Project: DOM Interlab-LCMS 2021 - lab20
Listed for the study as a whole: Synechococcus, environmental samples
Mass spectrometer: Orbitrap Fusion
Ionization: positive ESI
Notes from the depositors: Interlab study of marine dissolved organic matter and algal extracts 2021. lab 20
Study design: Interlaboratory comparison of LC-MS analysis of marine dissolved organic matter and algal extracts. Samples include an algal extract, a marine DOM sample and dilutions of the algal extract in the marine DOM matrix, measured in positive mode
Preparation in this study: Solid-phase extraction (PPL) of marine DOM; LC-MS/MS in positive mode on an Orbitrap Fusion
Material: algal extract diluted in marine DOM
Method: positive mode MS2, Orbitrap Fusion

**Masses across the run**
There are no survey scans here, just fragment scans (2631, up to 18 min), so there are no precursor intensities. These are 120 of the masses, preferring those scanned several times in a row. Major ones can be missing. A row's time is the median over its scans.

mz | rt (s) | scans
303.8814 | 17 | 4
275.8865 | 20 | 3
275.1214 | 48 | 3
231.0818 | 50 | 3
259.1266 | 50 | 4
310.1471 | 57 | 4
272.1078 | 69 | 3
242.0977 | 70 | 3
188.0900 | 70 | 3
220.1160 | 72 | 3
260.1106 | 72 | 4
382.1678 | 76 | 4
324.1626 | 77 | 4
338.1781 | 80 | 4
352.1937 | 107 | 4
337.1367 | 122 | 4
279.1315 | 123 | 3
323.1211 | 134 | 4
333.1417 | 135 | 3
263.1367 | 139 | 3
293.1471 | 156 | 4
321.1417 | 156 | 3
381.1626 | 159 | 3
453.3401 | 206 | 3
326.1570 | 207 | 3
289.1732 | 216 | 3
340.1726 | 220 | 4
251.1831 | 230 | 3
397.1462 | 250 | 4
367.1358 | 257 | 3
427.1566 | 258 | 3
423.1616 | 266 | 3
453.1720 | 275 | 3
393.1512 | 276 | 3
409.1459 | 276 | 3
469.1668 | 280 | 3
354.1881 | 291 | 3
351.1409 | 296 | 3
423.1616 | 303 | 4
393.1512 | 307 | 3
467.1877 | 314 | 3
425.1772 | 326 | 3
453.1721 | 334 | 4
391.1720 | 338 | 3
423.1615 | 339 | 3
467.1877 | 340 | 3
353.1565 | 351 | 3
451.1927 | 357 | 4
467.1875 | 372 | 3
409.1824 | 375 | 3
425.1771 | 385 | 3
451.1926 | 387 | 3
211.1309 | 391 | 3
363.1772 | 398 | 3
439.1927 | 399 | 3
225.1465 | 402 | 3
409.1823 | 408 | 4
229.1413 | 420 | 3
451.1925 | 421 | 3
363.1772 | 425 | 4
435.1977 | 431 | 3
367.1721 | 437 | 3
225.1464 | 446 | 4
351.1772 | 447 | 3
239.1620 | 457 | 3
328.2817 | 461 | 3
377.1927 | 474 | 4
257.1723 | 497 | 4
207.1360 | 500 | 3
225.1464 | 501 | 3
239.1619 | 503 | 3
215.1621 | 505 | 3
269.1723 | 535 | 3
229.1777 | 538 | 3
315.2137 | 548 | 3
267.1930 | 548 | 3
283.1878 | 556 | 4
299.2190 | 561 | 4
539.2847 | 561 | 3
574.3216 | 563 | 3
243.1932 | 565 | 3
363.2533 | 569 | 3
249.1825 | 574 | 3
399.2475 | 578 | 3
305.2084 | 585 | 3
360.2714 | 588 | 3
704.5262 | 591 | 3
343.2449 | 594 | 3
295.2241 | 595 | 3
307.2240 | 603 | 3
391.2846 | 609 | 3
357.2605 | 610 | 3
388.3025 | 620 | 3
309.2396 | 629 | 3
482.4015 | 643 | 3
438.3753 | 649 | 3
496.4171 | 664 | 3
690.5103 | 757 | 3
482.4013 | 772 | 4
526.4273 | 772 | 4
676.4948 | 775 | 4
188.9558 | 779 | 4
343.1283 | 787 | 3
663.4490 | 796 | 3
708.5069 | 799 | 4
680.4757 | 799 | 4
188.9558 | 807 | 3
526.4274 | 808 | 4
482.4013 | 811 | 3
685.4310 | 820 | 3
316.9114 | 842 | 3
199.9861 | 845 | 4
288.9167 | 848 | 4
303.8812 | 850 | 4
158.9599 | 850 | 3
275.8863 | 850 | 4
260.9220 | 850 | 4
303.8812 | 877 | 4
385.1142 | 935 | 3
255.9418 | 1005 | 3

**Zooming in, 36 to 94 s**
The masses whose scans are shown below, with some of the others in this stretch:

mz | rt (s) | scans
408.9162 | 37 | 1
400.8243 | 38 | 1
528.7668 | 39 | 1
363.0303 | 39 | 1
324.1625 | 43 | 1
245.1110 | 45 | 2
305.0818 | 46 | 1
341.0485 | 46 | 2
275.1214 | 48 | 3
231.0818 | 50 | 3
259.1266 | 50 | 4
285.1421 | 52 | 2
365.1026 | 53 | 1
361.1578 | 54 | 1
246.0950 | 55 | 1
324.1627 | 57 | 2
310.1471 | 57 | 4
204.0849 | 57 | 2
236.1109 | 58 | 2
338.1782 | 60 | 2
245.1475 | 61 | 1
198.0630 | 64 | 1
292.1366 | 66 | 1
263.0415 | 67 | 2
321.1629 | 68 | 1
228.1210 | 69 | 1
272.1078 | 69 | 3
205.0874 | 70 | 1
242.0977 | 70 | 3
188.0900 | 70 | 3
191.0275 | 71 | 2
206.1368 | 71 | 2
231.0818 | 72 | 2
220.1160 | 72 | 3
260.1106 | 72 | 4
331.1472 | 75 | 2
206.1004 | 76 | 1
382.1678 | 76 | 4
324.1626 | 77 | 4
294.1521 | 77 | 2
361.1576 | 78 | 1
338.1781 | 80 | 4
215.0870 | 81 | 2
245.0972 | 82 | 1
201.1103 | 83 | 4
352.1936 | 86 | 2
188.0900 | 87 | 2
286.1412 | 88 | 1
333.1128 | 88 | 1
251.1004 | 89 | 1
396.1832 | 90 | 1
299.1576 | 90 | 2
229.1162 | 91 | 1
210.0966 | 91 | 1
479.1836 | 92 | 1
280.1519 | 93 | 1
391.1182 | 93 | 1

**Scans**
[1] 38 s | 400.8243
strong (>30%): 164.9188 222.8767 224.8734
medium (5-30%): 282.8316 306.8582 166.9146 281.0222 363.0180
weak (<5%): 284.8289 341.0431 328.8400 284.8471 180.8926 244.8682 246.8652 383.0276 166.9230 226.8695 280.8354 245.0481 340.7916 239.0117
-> Reads as inorganic or metal-containing ion. Estimated probability 0.65.

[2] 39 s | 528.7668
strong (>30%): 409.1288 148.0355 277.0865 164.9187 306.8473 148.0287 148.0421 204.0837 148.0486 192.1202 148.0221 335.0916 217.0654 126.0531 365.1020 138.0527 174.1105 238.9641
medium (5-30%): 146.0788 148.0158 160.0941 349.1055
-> By mass alone: 174.1105 C8H16NO3+, 148.0486 C7H6N3O+. No formula scored well. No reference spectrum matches.

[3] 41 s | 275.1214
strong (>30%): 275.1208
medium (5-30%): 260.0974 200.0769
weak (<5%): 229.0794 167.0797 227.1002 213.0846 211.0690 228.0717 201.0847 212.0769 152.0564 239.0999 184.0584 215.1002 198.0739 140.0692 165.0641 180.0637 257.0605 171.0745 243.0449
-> C11H19N2O6+; most likely C11H18N2O6 as [M+H]+. No structure assigned. Estimated probability 0.99.
Peaks: m/z 275.1208 C11H19N2O6+ precursor; m/z 260.0974 C10H16N2O6+•; m/z 239.0999 C11H15N2O4+ (2 H2O lost); m/z 229.0794 C9H13N2O5+ (C2H6O lost); m/z 228.0717 C9H12N2O5+•; m/z 227.1002 C10H15N2O4+ (CH4O2 lost); m/z 215.1002 C9H15N2O4+ (C2H4O2 lost); m/z 213.0846 C9H13N2O4+ (C2H6O2 lost); m/z 211.0690 C9H11N2O4+; m/z 201.0847 C8H13N2O4+ (C3H6O2 lost); m/z 200.0769 C8H12N2O4+•; m/z 198.0739 C9H12NO4+ (C2H7NO2 lost); m/z 184.0584 C8H10NO4+ (C3H9NO2 lost); m/z 180.0637 C9H10NO3+; m/z 167.0797 C8H11N2O2+; m/z 165.0641 C8H9N2O2+; m/z 140.0692 C7H10NO2+

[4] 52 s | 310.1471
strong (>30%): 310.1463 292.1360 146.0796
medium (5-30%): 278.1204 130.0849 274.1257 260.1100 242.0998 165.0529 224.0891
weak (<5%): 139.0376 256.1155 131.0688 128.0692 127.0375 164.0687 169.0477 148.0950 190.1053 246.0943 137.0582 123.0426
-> C12H24NO8+; most likely C12H23NO8 as [M+H]+. No structure assigned. Estimated probability 0.99.
Peaks: m/z 310.1463 C12H24NO8+ precursor; m/z 292.1360 C12H22NO7+ (H2O lost); m/z 278.1204 C11H20NO7+ (CH4O lost); m/z 274.1257 C12H20NO6+ (2 H2O lost); m/z 260.1100 C11H18NO6+; m/z 256.1155 C12H18NO5+ (3 H2O lost); m/z 246.0943 C10H16NO6+; m/z 242.0998 C11H16NO5+; m/z 224.0891 C11H14NO4+; m/z 190.1053 C8H16NO4+; m/z 169.0477 C8H9O4+; m/z 165.0529 C9H9O3+; m/z 164.0687 C9H10NO2+; m/z 148.0950 C6H14NO3+; m/z 146.0796 C6H12NO3+; m/z 139.0376 C7H7O3+; m/z 137.0582 C8H9O2+; m/z 131.0688 C6H11O3+; m/z 130.0849 C6H12NO2+; m/z 128.0692 C6H10NO2+; m/z 127.0375 C6H7O3+; m/z 123.0426 C7H7O2+

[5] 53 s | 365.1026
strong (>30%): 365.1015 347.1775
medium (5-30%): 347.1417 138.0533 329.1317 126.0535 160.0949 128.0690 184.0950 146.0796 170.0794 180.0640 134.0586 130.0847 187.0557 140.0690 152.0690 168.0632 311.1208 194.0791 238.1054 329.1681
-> By mass alone: 160.0949 C7H14NO3+, 152.0690 C8H10NO2+, 146.0796 C6H12NO3+, 140.0690 C7H10NO2+, 138.0533 C7H8NO2+, 130.0847 C6H12NO2+, 128.0690 C6H10NO2+, 126.0535 C6H8NO2+. No formula scored well. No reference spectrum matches.

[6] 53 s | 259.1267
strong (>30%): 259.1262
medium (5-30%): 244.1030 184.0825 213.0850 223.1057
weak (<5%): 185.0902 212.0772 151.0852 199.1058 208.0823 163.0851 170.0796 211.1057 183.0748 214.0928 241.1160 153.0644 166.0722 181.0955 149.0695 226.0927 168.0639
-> C11H19N2O5+; most likely C11H18N2O5 as [M+H]+. No structure assigned. Estimated probability 1.00.
Peaks: m/z 259.1262 C11H19N2O5+ precursor; m/z 244.1030 C10H16N2O5+•; m/z 241.1160 C11H17N2O4+ (H2O lost); m/z 223.1057 C11H15N2O3+ (2 H2O lost); m/z 213.0850 C9H13N2O4+ (C2H6O lost); m/z 212.0772 C9H12N2O4+•; m/z 211.1057 C10H15N2O3+ (CH4O2 lost); m/z 199.1058 C9H15N2O3+ (C2H4O2 lost); m/z 185.0902 C8H13N2O3+ (C3H6O2 lost); m/z 184.0825 C8H12N2O3+•; m/z 183.0748 C8H11N2O3+ (C3H8O2 lost); m/z 170.0796 C8H12NO3+ (C3H7NO2 lost); m/z 163.0851 C9H11N2O+; m/z 151.0852 C8H11N2O+
Possible structures for C11H18N2O5 [M+H]+ (probability): aplysiapalythine C, CN=C1CC(O)(CO)CC(NCC(=O)O)=C1OC 0.29; COC1=C(NC=C(O)CO)CC(O)(CO)CC1=N (in silico) 0.06; none of these 0.65

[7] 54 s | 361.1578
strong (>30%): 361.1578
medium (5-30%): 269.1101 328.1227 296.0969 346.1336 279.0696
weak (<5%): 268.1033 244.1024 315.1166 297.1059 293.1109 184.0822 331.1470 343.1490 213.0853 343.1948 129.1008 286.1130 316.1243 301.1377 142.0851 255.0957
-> C15H25N2O8+; most likely C15H24N2O8 as [M+H]+. No structure assigned. Estimated probability 0.93.
Peaks: m/z 361.1578 C15H25N2O8+ precursor; m/z 346.1336 C14H22N2O8+•; m/z 331.1470 C14H23N2O7+ (CH2O lost); m/z 328.1227 C14H20N2O7+•; m/z 297.1059 C13H17N2O6+; m/z 296.0969 C13H16N2O6+•; m/z 293.1109 C14H17N2O5+; m/z 269.1101 C12H17N2O5+ (C3H8O3 lost); m/z 268.1033 C12H16N2O5+•; m/z 255.0957 C11H15N2O5+; m/z 244.1024 C10H16N2O5+•; m/z 213.0853 C9H13N2O4+; m/z 184.0822 C8H12N2O3+•; m/z 142.0851 C7H12NO2+; m/z 129.1008 C6H13N2O+

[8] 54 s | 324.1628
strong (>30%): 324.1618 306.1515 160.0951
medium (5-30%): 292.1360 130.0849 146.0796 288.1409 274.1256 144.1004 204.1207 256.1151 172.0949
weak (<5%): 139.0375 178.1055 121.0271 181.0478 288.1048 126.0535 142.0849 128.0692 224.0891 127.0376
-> C13H26NO8+; most likely C13H25NO8 as [M+H]+. No structure assigned. Estimated probability 0.90.
Peaks: m/z 324.1618 C13H26NO8+ precursor; m/z 306.1515 C13H24NO7+ (H2O lost); m/z 292.1360 C12H22NO7+ (CH4O lost); m/z 288.1409 C13H22NO6+ (2 H2O lost); m/z 274.1256 C12H20NO6+; m/z 256.1151 C12H18NO5+; m/z 224.0891 C11H14NO4+; m/z 204.1207 C9H18NO4+; m/z 178.1055 C7H16NO4+; m/z 172.0949 C8H14NO3+; m/z 160.0951 C7H14NO3+; m/z 146.0796 C6H12NO3+; m/z 144.1004 C7H14NO2+; m/z 142.0849 C7H12NO2+; m/z 139.0375 C7H7O3+; m/z 130.0849 C6H12NO2+; m/z 128.0692 C6H10NO2+; m/z 127.0376 C6H7O3+; m/z 126.0535 C6H8NO2+; m/z 121.0271 C7H5O2+

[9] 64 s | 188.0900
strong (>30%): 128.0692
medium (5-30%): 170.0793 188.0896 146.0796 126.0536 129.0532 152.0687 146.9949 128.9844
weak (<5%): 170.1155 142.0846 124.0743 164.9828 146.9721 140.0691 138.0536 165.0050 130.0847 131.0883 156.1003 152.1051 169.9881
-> Ion formula C8H14NO4+; adduct and structure open. Estimated probability 1.00.
Peaks: m/z 188.0896 C8H14NO4+ precursor; m/z 170.0793 C8H12NO3+ (H2O lost); m/z 152.0687 C8H10NO2+ (2 H2O lost); m/z 146.0796 C6H12NO3+ (C2H2O lost); m/z 129.0532 C6H9O3+ (C2H5NO lost); m/z 128.0692 C6H10NO2+ (C2H4O2 lost); m/z 126.0536 C6H8NO2+ (C2H6O2 lost)

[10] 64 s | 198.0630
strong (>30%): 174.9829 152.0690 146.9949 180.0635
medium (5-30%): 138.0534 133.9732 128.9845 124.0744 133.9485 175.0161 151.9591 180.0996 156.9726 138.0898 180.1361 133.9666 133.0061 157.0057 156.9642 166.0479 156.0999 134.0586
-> By mass alone: 152.0690 C8H10NO2+, 138.0534 C7H8NO2+, 124.0744 C7H10NO+. No formula scored well. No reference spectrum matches.

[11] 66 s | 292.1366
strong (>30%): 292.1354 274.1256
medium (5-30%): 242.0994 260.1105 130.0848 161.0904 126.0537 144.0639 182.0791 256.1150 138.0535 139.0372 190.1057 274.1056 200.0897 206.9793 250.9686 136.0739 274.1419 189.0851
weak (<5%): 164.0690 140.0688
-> Tentative composition C12H22NO7+. Estimated probability 0.87.
Peaks: m/z 292.1354 C12H22NO7+ precursor; m/z 274.1256 C12H20NO6+ (H2O lost); m/z 260.1105 C11H18NO6+ (CH4O lost); m/z 256.1150 C12H18NO5+ (2 H2O lost); m/z 242.0994 C11H16NO5+; m/z 200.0897 C9H14NO4+ (C3H8O3 lost); m/z 190.1057 C8H16NO4+; m/z 182.0791 C9H12NO3+; m/z 164.0690 C9H10NO2+; m/z 144.0639 C6H10NO3+; m/z 140.0688 C7H10NO2+; m/z 139.0372 C7H7O3+; m/z 138.0535 C7H8NO2+; m/z 136.0739 C8H10NO+; m/z 130.0848 C6H12NO2+; m/z 126.0537 C6H8NO2+

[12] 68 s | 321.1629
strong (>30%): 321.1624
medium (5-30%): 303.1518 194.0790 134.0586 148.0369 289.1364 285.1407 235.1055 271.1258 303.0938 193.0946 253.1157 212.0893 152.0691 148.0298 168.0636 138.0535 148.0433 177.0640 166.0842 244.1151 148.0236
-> Tentative composition C13H25N2O7+. Estimated probability 0.57.
Peaks: m/z 321.1624 C13H25N2O7+ precursor; m/z 303.1518 C13H23N2O6+ (H2O lost); m/z 289.1364 C12H21N2O6+ (CH4O lost); m/z 285.1407 C13H21N2O5+ (2 H2O lost); m/z 271.1258 C12H19N2O5+; m/z 253.1157 C12H17N2O4+; m/z 244.1151 C11H18NO5+ (C2H7NO2 lost); m/z 235.1055 C12H15N2O3+; m/z 212.0893 C10H14NO4+; m/z 194.0790 C10H12NO3+; m/z 193.0946 C10H13N2O2+; m/z 168.0636 C8H10NO3+; m/z 166.0842 C9H12NO2+; m/z 152.0691 C8H10NO2+; m/z 148.0369 C8H6NO2+; m/z 138.0535 C7H8NO2+; m/z 134.0586 C8H8NO+

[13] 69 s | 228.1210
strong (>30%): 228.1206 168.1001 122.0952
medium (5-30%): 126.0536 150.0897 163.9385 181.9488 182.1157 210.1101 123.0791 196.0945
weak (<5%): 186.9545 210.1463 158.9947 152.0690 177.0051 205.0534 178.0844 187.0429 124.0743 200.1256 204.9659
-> C11H18NO4+; most likely C11H17NO4 as [M+H]+. No structure assigned. Estimated probability 0.72.
Peaks: m/z 228.1206 C11H18NO4+ precursor; m/z 210.1101 C11H16NO3+ (H2O lost); m/z 196.0945 C10H14NO3+ (CH4O lost); m/z 182.1157 C10H16NO2+ (CH2O2 lost); m/z 168.1001 C9H14NO2+ (C2H4O2 lost); m/z 150.0897 C9H12NO+ (C2H6O3 lost); m/z 126.0536 C6H8NO2+; m/z 123.0791 C8H11O+; m/z 122.0952 C8H12N+

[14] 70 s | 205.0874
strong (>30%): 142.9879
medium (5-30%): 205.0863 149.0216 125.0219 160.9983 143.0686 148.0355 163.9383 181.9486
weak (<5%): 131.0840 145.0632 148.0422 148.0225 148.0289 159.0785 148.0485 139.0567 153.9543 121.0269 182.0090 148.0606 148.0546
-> By mass alone: 143.0686 C7H11O3+. No formula scored well. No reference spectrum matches.

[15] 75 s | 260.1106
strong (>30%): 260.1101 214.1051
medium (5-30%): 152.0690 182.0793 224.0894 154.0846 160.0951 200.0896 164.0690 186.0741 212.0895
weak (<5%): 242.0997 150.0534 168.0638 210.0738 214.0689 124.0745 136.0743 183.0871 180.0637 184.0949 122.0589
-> C11H18NO6+; most likely C11H17NO6 as [M+H]+. No structure assigned. Estimated probability 0.96.
Peaks: m/z 260.1101 C11H18NO6+ precursor; m/z 242.0997 C11H16NO5+ (H2O lost); m/z 224.0894 C11H14NO4+ (2 H2O lost); m/z 214.1051 C10H16NO4+ (CH2O2 lost); m/z 214.0689 C9H12NO5+ (C2H6O lost); m/z 212.0895 C10H14NO4+ (CH4O2 lost); m/z 210.0738 C10H12NO4+; m/z 200.0896 C9H14NO4+ (C2H4O2 lost); m/z 186.0741 C8H12NO4+ (C3H6O2 lost); m/z 184.0949 C9H14NO3+ (C2H4O3 lost); m/z 182.0793 C9H12NO3+ (C2H6O3 lost); m/z 180.0637 C9H10NO3+; m/z 168.0638 C8H10NO3+ (C3H8O3 lost); m/z 164.0690 C9H10NO2+; m/z 160.0951 C7H14NO3+; m/z 154.0846 C8H12NO2+; m/z 152.0690 C8H10NO2+; m/z 150.0534 C8H8NO2+; m/z 136.0743 C8H10NO+; m/z 124.0745 C7H10NO+; m/z 122.0589 C7H8NO+

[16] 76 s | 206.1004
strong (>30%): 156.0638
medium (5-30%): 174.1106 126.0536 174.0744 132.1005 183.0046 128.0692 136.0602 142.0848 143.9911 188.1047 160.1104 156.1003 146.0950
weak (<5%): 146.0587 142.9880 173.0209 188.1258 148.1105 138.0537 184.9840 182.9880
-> C8H16NO5+; most likely C8H15NO5 as [M+H]+. No structure assigned. Estimated probability 0.95.
Peaks: m/z 174.0744 C7H12NO4+ (CH4O lost); m/z 156.0638 C7H10NO3+; m/z 142.0848 C7H12NO2+ (CH2O2 + H2O lost); m/z 132.1005 C6H14NO2+ (C2H2O3 lost); m/z 128.0692 C6H10NO2+ (C2H6O3 lost); m/z 126.0536 C6H8NO2+

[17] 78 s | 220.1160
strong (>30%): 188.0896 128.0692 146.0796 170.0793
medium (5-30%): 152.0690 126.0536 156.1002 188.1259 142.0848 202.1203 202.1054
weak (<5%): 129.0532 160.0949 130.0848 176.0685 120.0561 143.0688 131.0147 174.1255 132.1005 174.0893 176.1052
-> C9H18NO5+; most likely C9H17NO5 as [M+H]+. No structure assigned. Estimated probability 0.97.
Peaks: m/z 202.1054 C9H16NO4+ (H2O lost); m/z 188.0896 C8H14NO4+ (CH4O lost); m/z 170.0793 C8H12NO3+; m/z 160.0949 C7H14NO3+ (C2H4O2 lost); m/z 156.1002 C8H14NO2+ (CH2O2 + H2O lost); m/z 152.0690 C8H10NO2+; m/z 146.0796 C6H12NO3+ (C3H6O2 lost); m/z 142.0848 C7H12NO2+ (C2H6O3 lost); m/z 129.0532 C6H9O3+ (C3H9NO2 lost); m/z 128.0692 C6H10NO2+ (C3H8O3 lost); m/z 126.0536 C6H8NO2+

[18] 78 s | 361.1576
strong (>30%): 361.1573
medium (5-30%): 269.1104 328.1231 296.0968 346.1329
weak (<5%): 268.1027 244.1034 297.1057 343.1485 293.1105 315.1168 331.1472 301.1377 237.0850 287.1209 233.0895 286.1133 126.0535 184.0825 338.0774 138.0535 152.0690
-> C15H25N2O8+; most likely C15H24N2O8 as [M+H]+. No structure assigned. Estimated probability 0.94.
Peaks: m/z 361.1573 C15H25N2O8+ precursor; m/z 346.1329 C14H22N2O8+•; m/z 331.1472 C14H23N2O7+ (CH2O lost); m/z 328.1231 C14H20N2O7+•; m/z 297.1057 C13H17N2O6+; m/z 296.0968 C13H16N2O6+•; m/z 293.1105 C14H17N2O5+; m/z 287.1209 C12H19N2O6+ (C3H6O2 lost); m/z 269.1104 C12H17N2O5+ (C3H8O3 lost); m/z 268.1027 C12H16N2O5+•; m/z 244.1034 C10H16N2O5+•; m/z 233.0895 C12H13N2O3+; m/z 152.0690 C8H10NO2+; m/z 138.0535 C7H8NO2+; m/z 126.0535 C6H8NO2+

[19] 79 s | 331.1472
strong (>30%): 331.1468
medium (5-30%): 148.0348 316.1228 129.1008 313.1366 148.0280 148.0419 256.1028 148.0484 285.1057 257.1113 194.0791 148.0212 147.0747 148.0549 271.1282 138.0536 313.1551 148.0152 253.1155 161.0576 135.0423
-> C14H23N2O7+; most likely C14H22N2O7 as [M+H]+. No structure assigned. A better scan would help confirm this. Estimated probability 0.91.
Peaks: m/z 331.1468 C14H23N2O7+ precursor; m/z 316.1228 C13H20N2O7+•; m/z 313.1366 C14H21N2O6+ (H2O lost); m/z 285.1057 C12H17N2O6+ (C2H6O lost); m/z 257.1113 C11H17N2O5+ (C3H6O2 lost); m/z 256.1028 C11H16N2O5+•; m/z 253.1155 C12H17N2O4+ (C2H6O3 lost); m/z 194.0791 C10H12NO3+; m/z 161.0576 C10H9O2+; m/z 147.0747 C5H11N2O3+; m/z 138.0536 C7H8NO2+; m/z 135.0423 C8H7O2+; m/z 129.1008 C6H13N2O+

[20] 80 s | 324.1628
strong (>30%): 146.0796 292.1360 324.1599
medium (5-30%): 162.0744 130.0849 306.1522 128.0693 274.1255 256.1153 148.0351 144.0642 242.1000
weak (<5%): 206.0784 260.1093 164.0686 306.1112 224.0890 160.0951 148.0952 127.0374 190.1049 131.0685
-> Ion formula C13H26NO8+; adduct and structure open. Estimated probability 1.00.
Peaks: m/z 324.1599 C13H26NO8+ precursor; m/z 306.1522 C13H24NO7+ (H2O lost); m/z 292.1360 C12H22NO7+ (CH4O lost); m/z 274.1255 C12H20NO6+; m/z 260.1093 C11H18NO6+; m/z 256.1153 C12H18NO5+; m/z 242.1000 C11H16NO5+; m/z 224.0890 C11H14NO4+; m/z 206.0784 C11H12NO3+; m/z 164.0686 C9H10NO2+; m/z 162.0744 C6H12NO4+; m/z 160.0951 C7H14NO3+; m/z 146.0796 C6H12NO3+; m/z 144.0642 C6H10NO3+; m/z 130.0849 C6H12NO2+; m/z 128.0693 C6H10NO2+

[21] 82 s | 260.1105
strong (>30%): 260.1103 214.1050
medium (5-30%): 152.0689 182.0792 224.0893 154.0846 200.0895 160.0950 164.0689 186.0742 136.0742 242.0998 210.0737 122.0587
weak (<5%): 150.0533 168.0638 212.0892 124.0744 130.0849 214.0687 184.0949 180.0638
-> Ion formula C11H18NO6+; adduct and structure open. Estimated probability 1.00. Likely class: Carboxylic acids and derivatives.
Peaks: m/z 260.1103 C11H18NO6+ precursor; m/z 242.0998 C11H16NO5+ (H2O lost); m/z 224.0893 C11H14NO4+ (2 H2O lost); m/z 214.1050 C10H16NO4+ (CH2O2 lost); m/z 214.0687 C9H12NO5+ (C2H6O lost); m/z 212.0892 C10H14NO4+ (CH4O2 lost); m/z 210.0737 C10H12NO4+; m/z 200.0895 C9H14NO4+ (C2H4O2 lost); m/z 186.0742 C8H12NO4+ (C3H6O2 lost); m/z 184.0949 C9H14NO3+ (C2H4O3 lost); m/z 182.0792 C9H12NO3+ (C2H6O3 lost); m/z 180.0638 C9H10NO3+; m/z 168.0638 C8H10NO3+ (C3H8O3 lost); m/z 164.0689 C9H10NO2+; m/z 160.0950 C7H14NO3+; m/z 154.0846 C8H12NO2+; m/z 152.0689 C8H10NO2+; m/z 150.0533 C8H8NO2+; m/z 136.0742 C8H10NO+; m/z 130.0849 C6H12NO2+; m/z 124.0744 C7H10NO+; m/z 122.0587 C7H8NO+

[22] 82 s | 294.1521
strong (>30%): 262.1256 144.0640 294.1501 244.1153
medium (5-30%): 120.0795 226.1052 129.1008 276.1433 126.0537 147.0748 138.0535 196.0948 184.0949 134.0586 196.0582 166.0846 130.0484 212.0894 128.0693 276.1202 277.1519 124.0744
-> C12H24NO7+; most likely C12H23NO7 as [M+H]+. No structure assigned. Estimated probability 0.87.
Peaks: m/z 294.1501 C12H24NO7+ precursor; m/z 262.1256 C11H20NO6+ (CH4O lost); m/z 244.1153 C11H18NO5+; m/z 226.1052 C11H16NO4+; m/z 212.0894 C10H14NO4+; m/z 196.0948 C10H14NO3+; m/z 196.0582 C9H10NO4+; m/z 184.0949 C9H14NO3+; m/z 166.0846 C9H12NO2+; m/z 144.0640 C6H10NO3+; m/z 138.0535 C7H8NO2+; m/z 134.0586 C8H8NO+; m/z 130.0484 C5H8NO3+; m/z 128.0693 C6H10NO2+; m/z 126.0537 C6H8NO2+; m/z 124.0744 C7H10NO+; m/z 120.0795 C8H10N+

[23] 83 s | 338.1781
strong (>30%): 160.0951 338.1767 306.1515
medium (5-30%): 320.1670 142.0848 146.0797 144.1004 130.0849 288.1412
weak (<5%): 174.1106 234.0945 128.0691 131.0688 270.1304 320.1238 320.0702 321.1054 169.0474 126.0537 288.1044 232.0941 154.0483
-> Ion formula C14H28NO8+; adduct and structure open. Estimated probability 1.00.
Peaks: m/z 338.1767 C14H28NO8+ precursor; m/z 320.1670 C14H26NO7+ (H2O lost); m/z 306.1515 C13H24NO7+ (CH4O lost); m/z 288.1412 C13H22NO6+; m/z 174.1106 C8H16NO3+; m/z 160.0951 C7H14NO3+; m/z 146.0797 C6H12NO3+; m/z 144.1004 C7H14NO2+; m/z 142.0848 C7H12NO2+; m/z 130.0849 C6H12NO2+

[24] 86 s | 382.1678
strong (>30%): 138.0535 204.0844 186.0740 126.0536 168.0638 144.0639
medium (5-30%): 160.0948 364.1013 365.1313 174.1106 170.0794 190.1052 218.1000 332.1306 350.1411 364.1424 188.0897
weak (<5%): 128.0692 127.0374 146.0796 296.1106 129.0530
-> C15H28NO10+; most likely C15H27NO10 as [M+H]+. No structure assigned. Estimated probability 0.95.
Peaks: m/z 350.1411 C14H24NO9+ (CH4O lost); m/z 332.1306 C14H22NO8+; m/z 296.1106 C14H18NO6+; m/z 218.1000 C9H16NO5+; m/z 204.0844 C8H14NO5+; m/z 190.1052 C8H16NO4+; m/z 188.0897 C8H14NO4+; m/z 186.0740 C8H12NO4+; m/z 174.1106 C8H16NO3+; m/z 170.0794 C8H12NO3+; m/z 168.0638 C8H10NO3+; m/z 160.0948 C7H14NO3+; m/z 146.0796 C6H12NO3+; m/z 144.0639 C6H10NO3+; m/z 138.0535 C7H8NO2+; m/z 128.0692 C6H10NO2+; m/z 127.0374 C6H7O3+; m/z 126.0536 C6H8NO2+

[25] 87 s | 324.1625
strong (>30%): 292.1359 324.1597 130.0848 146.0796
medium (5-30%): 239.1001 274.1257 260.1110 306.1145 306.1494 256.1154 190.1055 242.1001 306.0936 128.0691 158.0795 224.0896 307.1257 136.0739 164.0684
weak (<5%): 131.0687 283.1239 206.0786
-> Precursor loses CH4O to 292.1359. Tentative formulas, best first: C13H26NO8+, score 0.89. If right, neutral C13H25NO8, [M+H]+. If C13H26NO8+: fragment formulas: 292.1359 C12H22NO7+, 274.1257 C12H20NO6+, 260.1110 C11H18NO6+, 256.1154 C12H18NO5+, 242.1001 C11H16NO5+, 224.0896 C11H14NO4+, 206.0786 C11H12NO3+, 190.1055 C8H16NO4+, 164.0684 C9H10NO2+, 158.0795 C7H12NO3+, 146.0796 C6H12NO3+, 136.0739 C8H10NO+, 131.0687 C6H11O3+, 130.0848 C6H12NO2+, 128.0691 C6H10NO2+. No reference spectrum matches.

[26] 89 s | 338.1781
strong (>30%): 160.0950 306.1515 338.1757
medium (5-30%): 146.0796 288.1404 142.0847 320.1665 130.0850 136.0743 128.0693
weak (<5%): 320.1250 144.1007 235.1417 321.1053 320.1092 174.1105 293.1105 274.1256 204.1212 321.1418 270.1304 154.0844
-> Ion formula C14H28NO8+; adduct and structure open. Estimated probability 1.00.
Peaks: m/z 338.1757 C14H28NO8+ precursor; m/z 320.1665 C14H26NO7+ (H2O lost); m/z 306.1515 C13H24NO7+ (CH4O lost); m/z 288.1404 C13H22NO6+; m/z 160.0950 C7H14NO3+; m/z 146.0796 C6H12NO3+; m/z 144.1007 C7H14NO2+; m/z 142.0847 C7H12NO2+; m/z 136.0743 C8H10NO+; m/z 130.0850 C6H12NO2+; m/z 128.0693 C6H10NO2+

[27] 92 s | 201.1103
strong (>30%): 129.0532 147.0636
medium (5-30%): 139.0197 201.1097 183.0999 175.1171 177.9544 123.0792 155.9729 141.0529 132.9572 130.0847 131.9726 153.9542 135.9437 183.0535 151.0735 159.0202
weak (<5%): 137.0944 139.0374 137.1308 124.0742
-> Ion formula C10H17O4+; adduct and structure open. Estimated probability 0.98.
Peaks: m/z 201.1097 C10H17O4+ precursor; m/z 183.0999 C10H15O3+ (H2O lost); m/z 151.0735 C9H11O2+; m/z 147.0636 C6H11O4+ (C4H6 lost); m/z 141.0529 C7H9O3+ (C3H8O lost); m/z 139.0374 C7H7O3+; m/z 137.0944 C9H13O+ (CH2O2 + H2O lost); m/z 129.0532 C6H9O3+ (C4H8O lost); m/z 123.0792 C8H11O+ (C2H6O3 lost)

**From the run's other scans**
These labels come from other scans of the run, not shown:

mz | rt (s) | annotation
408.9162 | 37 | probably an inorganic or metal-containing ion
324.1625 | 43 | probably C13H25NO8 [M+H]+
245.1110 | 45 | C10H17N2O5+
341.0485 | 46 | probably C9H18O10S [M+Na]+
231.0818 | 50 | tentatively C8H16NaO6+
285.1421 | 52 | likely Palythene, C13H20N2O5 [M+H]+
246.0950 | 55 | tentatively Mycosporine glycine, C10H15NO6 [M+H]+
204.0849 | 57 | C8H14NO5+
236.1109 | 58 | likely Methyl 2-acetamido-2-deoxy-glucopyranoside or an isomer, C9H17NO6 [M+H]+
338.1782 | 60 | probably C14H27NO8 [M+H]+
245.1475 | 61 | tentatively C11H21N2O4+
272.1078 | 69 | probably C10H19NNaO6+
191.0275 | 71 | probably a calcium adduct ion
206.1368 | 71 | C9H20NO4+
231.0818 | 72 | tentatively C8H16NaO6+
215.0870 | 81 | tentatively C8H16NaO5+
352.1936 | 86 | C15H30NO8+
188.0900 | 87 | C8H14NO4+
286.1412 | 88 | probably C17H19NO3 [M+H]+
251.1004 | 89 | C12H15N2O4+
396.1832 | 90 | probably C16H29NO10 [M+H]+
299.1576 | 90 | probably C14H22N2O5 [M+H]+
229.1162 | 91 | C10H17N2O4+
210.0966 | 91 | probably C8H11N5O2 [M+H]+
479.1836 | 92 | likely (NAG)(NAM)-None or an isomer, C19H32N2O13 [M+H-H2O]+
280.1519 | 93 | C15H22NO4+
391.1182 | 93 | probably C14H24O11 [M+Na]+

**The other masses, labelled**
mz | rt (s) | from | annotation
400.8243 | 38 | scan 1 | probably an inorganic or metal-containing ion
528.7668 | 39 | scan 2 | unlabelled
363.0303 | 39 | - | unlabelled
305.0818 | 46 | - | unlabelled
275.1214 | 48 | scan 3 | probably C11H18N2O6 [M+H]+
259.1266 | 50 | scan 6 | probably C11H18N2O5 [M+H]+
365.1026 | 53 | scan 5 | unlabelled
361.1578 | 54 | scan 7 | probably C15H24N2O8 [M+H]+
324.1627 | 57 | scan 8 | probably C13H25NO8 [M+H]+
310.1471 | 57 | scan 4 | probably C12H23NO8 [M+H]+
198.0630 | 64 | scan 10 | unlabelled
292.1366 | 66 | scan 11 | tentatively C12H22NO7+
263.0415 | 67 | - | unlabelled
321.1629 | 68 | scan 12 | tentatively C13H25N2O7+
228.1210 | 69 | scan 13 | probably C11H17NO4 [M+H]+
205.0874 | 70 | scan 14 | unlabelled
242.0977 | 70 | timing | probably [M+Na]+ of the molecule that gives 220.1160 (C9H17NO5)
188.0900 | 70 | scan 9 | C8H14NO4+
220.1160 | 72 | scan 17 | probably C9H17NO5 [M+H]+
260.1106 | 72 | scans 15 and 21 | probably C11H17NO6 [M+H]+
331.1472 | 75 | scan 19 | probably C14H22N2O7 [M+H]+
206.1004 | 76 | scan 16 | probably C8H15NO5 [M+H]+
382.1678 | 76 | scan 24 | probably C15H27NO10 [M+H]+
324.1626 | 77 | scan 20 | C13H26NO8+
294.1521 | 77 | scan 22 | probably C12H23NO7 [M+H]+
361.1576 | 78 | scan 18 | probably C15H24N2O8 [M+H]+
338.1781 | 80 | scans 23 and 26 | C14H28NO8+
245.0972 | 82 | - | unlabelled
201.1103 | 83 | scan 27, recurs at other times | C10H17O4+ (perhaps background, or a peak's tail)
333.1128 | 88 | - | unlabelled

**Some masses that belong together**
- At 72 s, 2 masses probably come from one molecule, C9H17NO5: 220.1160 [M+H]+ and 242.0977 [M+Na]+.